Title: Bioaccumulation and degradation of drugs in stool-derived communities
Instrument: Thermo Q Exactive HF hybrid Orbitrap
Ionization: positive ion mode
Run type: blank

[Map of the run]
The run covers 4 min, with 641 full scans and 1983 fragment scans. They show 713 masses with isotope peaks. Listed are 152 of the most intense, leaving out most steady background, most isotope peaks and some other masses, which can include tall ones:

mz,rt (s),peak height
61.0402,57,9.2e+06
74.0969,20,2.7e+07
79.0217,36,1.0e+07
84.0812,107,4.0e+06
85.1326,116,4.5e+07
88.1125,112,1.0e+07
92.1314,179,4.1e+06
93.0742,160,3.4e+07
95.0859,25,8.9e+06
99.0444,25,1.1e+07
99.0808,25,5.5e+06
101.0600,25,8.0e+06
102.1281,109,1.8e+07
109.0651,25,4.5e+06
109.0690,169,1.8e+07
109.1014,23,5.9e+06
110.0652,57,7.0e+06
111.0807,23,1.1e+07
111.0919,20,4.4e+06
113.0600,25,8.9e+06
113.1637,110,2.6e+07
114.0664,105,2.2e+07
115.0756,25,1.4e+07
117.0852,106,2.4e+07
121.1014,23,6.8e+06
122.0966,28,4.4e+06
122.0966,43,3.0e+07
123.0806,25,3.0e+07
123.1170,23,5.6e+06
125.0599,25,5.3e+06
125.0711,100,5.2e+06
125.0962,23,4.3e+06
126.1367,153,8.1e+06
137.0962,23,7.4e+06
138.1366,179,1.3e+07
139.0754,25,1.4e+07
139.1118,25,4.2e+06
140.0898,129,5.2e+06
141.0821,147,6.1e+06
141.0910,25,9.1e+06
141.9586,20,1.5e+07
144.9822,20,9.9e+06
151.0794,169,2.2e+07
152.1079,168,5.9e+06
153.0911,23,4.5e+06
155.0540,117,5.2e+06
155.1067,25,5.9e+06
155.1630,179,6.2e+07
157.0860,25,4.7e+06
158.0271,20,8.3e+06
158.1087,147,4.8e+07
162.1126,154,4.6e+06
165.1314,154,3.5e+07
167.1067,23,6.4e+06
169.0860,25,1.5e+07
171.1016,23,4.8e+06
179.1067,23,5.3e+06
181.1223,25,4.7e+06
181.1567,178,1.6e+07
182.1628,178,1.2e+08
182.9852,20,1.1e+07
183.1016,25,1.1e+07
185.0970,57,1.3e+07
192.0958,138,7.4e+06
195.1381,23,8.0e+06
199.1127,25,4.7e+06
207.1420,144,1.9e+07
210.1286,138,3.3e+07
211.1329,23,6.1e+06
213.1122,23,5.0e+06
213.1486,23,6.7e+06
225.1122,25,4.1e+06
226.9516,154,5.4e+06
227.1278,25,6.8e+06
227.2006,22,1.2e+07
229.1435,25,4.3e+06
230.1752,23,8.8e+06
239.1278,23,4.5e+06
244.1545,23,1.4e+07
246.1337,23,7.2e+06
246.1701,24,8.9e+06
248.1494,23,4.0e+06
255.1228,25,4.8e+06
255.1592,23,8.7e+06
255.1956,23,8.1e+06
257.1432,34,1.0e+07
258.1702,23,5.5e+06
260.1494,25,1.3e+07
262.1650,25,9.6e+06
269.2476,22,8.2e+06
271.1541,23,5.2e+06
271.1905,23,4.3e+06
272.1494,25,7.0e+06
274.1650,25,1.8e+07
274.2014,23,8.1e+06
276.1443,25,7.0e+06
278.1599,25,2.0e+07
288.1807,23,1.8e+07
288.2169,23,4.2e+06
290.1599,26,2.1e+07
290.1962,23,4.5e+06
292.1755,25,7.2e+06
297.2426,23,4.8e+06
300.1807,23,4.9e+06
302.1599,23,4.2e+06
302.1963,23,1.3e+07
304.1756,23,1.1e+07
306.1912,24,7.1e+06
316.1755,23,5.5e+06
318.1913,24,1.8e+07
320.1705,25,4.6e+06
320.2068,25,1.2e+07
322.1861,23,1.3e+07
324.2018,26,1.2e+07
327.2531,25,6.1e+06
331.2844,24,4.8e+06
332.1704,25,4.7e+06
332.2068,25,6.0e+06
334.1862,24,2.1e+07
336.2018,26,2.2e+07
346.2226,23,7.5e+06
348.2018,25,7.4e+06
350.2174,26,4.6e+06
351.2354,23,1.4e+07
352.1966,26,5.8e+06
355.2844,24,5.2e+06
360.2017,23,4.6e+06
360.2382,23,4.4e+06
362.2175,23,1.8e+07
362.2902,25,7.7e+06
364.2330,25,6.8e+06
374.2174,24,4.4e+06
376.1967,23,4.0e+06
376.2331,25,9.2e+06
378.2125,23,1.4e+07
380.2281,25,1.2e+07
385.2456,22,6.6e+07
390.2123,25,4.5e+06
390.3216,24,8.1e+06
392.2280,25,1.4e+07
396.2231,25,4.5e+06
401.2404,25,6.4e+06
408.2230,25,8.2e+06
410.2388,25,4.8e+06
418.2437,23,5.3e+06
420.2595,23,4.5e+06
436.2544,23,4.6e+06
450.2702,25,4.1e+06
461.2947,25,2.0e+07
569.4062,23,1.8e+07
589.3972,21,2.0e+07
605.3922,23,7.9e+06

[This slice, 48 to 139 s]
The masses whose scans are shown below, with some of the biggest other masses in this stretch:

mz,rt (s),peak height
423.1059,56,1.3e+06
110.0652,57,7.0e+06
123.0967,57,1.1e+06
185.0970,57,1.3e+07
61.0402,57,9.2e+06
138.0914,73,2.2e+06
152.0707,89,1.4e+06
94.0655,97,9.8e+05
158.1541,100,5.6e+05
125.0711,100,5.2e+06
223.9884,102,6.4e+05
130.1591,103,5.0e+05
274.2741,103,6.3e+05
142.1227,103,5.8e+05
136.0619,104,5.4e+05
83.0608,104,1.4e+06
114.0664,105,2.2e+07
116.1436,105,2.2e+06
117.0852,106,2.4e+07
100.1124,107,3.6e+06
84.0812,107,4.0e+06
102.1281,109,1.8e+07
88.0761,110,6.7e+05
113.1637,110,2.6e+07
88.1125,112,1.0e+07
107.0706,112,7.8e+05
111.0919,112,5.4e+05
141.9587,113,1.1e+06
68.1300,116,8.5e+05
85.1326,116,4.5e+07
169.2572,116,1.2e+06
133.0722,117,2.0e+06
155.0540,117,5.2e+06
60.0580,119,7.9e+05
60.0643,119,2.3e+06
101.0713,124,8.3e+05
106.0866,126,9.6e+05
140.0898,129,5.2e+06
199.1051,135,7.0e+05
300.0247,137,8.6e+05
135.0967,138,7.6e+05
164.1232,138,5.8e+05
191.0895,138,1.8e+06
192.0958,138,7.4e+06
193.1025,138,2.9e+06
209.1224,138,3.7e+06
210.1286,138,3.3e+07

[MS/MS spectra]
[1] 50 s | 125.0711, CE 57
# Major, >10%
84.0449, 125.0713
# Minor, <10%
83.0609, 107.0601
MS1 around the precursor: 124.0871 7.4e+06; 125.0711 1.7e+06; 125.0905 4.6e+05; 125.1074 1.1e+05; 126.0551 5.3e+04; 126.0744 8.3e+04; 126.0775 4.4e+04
Composition C6H9N2O+; not identified further. Confidence 1.00.
Annotated peaks: 83.0609 = C4H7N2+ (loss of C2H2O); 84.0449 = C4H6NO+ (loss of C2H3N); 107.0601 = C6H7N2+ (loss of H2O); 125.0713 = C6H9N2O+ precursor

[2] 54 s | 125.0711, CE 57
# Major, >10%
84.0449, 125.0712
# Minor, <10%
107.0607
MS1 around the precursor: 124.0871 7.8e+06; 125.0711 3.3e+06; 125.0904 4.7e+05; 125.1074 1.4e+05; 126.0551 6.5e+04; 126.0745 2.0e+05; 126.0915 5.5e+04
Composition C6H9N2O+; not identified further. Confidence 1.00.
Annotated peaks: 84.0449 = C4H6NO+ (loss of C2H3N); 107.0607 = C6H7N2+ (loss of H2O); 125.0712 = C6H9N2O+ precursor

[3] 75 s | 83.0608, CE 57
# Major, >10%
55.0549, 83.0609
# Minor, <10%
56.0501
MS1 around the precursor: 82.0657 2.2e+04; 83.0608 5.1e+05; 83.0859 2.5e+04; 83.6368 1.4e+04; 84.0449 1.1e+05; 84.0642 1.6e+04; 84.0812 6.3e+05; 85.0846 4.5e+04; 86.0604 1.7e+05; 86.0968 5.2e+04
Ion C4H7N2+, likely [M+H]+ of C4H6N2; structure open.

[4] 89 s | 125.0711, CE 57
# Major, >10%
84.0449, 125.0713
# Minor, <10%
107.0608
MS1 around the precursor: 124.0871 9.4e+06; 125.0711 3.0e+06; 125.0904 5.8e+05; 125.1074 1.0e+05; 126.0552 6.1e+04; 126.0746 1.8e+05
Composition C6H9N2O+; not identified further. Confidence 1.00.
Annotated peaks: 84.0449 = C4H6NO+ (loss of C2H3N); 107.0608 = C6H7N2+ (loss of H2O); 125.0713 = C6H9N2O+ precursor

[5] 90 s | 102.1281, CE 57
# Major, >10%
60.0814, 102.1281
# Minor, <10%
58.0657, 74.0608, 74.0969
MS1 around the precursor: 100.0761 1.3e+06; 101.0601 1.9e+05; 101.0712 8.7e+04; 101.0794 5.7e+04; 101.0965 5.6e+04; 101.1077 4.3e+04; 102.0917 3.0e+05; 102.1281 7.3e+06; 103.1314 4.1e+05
Composition C6H16N+; not identified further. Confidence 1.00.
Annotated peaks: 58.0657 = C3H8N+ (loss of C3H8); 60.0814 = C3H10N+ (loss of C3H6); 74.0969 = C4H12N+ (loss of C2H4); 102.1281 = C6H16N+ precursor

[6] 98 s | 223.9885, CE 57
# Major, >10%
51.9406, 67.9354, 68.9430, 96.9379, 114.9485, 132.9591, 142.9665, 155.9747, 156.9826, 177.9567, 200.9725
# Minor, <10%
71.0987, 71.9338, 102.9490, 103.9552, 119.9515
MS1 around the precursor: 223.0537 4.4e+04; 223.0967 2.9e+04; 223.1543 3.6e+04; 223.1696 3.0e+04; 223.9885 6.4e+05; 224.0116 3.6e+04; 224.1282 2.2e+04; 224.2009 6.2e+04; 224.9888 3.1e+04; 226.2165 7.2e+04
Likely inorganic or metal-containing ion. Confidence 0.80.

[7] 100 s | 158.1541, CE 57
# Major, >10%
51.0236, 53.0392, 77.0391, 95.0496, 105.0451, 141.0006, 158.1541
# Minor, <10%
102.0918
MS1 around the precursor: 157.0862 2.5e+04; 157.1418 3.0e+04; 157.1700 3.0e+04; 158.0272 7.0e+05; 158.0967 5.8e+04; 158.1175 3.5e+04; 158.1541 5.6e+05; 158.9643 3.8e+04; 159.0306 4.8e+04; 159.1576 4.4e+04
Tentative composition C9H20NO+. The call may need more than this one scan. Much of the strong signal is not assigned to this ion. The spectrum may be mixed.

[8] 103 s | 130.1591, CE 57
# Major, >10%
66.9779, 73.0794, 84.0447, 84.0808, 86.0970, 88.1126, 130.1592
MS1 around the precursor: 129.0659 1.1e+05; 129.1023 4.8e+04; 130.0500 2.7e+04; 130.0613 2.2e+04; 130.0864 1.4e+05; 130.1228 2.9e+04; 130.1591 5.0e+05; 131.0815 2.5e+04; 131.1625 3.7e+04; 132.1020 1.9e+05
Composition C8H20N+; not identified further. Confidence 1.00. Class: Organonitrogen compounds.
Annotated peaks: 86.0970 = C5H12N+ (loss of C3H8); 88.1126 = C5H14N+ (loss of C3H6); 130.1592 = C8H20N+ precursor

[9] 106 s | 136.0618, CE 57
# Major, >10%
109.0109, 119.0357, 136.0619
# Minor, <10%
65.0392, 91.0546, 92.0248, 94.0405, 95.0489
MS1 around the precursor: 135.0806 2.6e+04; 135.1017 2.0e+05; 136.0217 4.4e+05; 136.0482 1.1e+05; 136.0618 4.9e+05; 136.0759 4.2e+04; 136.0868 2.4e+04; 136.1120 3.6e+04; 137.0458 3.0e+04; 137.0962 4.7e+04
Composition C5H6N5+; not identified further. The spectrum may be mixed.

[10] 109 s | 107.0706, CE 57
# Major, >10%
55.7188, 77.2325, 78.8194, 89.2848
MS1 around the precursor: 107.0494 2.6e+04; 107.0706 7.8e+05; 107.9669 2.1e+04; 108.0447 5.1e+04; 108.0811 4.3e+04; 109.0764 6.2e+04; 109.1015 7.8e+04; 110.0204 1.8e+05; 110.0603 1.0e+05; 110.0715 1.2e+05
Tentative composition C4H11O3+. May be an in-source fragment. Much of the strong signal is not assigned to this ion.

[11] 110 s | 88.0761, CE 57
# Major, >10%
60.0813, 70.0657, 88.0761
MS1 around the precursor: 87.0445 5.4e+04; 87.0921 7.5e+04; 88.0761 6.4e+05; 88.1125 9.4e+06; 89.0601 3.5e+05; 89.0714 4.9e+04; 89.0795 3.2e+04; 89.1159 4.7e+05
Ion C4H10NO+, likely [M+H]+ of C4H9NO; structure open. Confidence 0.86. The spectrum may be mixed.
Candidates for C4H9NO [M+H]+, with the chance of each: Isobutyramide, CC(C)C(N)=O (11%); Butyramide, CCCC(N)=O (4%); none of these (85%)
Annotated peaks: 60.0813 = C3H10N+ (loss of CO); 70.0657 = C4H8N+ (loss of H2O); 88.0761 = C4H10NO+ precursor

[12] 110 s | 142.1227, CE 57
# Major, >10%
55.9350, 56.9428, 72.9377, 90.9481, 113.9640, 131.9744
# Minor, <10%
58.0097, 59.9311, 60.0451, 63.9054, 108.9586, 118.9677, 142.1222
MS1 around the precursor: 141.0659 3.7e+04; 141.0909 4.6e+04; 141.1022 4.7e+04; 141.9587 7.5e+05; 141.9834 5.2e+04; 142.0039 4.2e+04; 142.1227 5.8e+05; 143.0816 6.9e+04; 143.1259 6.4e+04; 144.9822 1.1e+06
Likely inorganic or metal-containing ion. Confidence 0.80. The spectrum may be mixed.

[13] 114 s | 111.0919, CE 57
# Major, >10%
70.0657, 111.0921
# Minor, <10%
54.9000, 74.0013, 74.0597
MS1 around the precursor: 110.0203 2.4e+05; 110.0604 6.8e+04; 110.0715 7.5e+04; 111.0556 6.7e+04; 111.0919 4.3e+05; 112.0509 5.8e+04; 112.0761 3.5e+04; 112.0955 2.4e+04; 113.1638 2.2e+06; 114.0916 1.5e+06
Tentative composition C6H11N2+. Confidence 0.62.
Annotated peaks: 70.0657 = C4H8N+ (loss of C2H3N); 111.0921 = C6H11N2+ precursor

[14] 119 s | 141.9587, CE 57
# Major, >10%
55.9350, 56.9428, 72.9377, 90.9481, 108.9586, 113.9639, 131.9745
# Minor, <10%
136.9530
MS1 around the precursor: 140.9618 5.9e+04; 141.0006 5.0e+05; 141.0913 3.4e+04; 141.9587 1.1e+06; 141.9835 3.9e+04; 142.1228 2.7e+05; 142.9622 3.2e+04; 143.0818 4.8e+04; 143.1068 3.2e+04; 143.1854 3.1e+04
Likely inorganic or metal-containing ion. Confidence 0.80.

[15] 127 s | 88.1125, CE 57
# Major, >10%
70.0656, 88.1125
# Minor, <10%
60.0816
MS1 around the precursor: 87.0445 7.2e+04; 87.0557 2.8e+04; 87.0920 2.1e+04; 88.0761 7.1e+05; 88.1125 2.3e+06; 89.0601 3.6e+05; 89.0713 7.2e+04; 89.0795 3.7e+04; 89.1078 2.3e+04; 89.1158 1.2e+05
Ion C5H14N+, likely [M+H]+ of C5H13N; structure open.

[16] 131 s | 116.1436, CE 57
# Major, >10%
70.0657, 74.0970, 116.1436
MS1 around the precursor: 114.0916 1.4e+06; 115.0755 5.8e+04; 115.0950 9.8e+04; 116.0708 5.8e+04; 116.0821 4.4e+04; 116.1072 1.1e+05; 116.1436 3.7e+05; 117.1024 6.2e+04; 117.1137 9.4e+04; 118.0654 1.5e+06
Tentative composition C7H18N+. A better scan would help confirm this. Confidence 0.89.
Candidates for C7H17N [M+H]+, with the chance of each: CCCN(CC)CC (23%); Heptylamine, CCCCCCCN (4%); N-methyl-N-propan-2-ylpropan-2-amine, CC(C)N(C)C(C)C (3%); none of these (70%)
Annotated peaks: 74.0970 = C4H12N+ (loss of C3H6); 116.1436 = C7H18N+ precursor

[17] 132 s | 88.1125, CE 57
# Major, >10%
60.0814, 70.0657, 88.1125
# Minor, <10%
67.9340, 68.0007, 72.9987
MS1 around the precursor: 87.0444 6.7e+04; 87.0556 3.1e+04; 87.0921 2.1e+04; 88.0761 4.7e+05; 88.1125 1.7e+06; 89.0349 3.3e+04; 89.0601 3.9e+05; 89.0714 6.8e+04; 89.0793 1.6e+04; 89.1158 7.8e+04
Ion C5H14N+, likely [M+H]+ of C5H13N; structure open.

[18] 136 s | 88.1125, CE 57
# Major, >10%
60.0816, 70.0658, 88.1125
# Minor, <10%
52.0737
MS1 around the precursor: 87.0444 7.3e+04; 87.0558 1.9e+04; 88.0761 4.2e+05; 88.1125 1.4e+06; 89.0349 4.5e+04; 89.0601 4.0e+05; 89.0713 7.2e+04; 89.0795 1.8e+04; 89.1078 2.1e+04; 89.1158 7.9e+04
Composition C5H14N+; not identified further. A better scan would help confirm this.

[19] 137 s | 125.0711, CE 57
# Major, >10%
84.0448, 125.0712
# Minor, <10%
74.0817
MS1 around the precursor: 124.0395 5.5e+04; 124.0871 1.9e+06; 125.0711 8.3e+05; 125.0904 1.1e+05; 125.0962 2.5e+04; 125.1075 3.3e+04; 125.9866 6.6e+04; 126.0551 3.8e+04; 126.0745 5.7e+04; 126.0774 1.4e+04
Composition C6H9N2O+; not identified further. A better scan would help confirm this. Confidence 0.96.
Annotated peaks: 84.0448 = C4H6NO+ (loss of C2H3N); 125.0712 = C6H9N2O+ precursor

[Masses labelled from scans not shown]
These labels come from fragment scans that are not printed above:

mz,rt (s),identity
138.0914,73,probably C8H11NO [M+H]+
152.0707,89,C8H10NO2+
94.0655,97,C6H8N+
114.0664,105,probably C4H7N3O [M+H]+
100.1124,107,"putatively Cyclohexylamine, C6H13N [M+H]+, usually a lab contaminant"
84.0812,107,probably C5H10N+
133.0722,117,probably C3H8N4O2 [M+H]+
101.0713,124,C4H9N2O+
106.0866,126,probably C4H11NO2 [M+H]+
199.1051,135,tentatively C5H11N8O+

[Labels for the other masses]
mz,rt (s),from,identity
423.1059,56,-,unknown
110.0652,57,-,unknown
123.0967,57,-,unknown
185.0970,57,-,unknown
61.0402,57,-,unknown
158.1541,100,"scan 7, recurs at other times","tentatively C9H20NO+ (the spectrum may be mixed) (perhaps background, or a peak's tail)"
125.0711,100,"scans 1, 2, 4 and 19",C6H9N2O+
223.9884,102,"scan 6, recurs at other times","probably an inorganic or metal-containing ion (perhaps background, or a peak's tail)"
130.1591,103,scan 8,C8H20N+
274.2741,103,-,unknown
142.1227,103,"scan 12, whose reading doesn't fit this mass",unknown
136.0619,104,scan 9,probably C5H6N5+ (the spectrum may be mixed)
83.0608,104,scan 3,probably C4H6N2 [M+H]+
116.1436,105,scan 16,tentatively C7H18N+
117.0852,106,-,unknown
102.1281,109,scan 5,C6H16N+
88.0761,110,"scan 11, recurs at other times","probably C4H9NO [M+H]+ (the spectrum may be mixed) (perhaps background, or a peak's tail)"
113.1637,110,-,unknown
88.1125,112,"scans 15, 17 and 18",probably C5H13N [M+H]+
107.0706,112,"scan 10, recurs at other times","tentatively C4H11O3+ (the spectrum may be mixed) (perhaps background, or a peak's tail)"
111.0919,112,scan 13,tentatively C6H11N2+
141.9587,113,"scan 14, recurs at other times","probably an inorganic or metal-containing ion (perhaps background, or a peak's tail)"
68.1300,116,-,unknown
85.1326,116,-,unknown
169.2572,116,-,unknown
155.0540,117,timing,probably [M+Na]+ of the molecule that gives 133.0722 (C3H8N4O2)
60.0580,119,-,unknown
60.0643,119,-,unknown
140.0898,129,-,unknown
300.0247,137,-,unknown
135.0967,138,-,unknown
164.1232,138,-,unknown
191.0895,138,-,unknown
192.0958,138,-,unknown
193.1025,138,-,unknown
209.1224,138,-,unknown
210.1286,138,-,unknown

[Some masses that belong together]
- At 117 s, 2 masses probably come from one molecule, C3H8N4O2: 133.0722 [M+H]+ and 155.0540 [M+Na]+.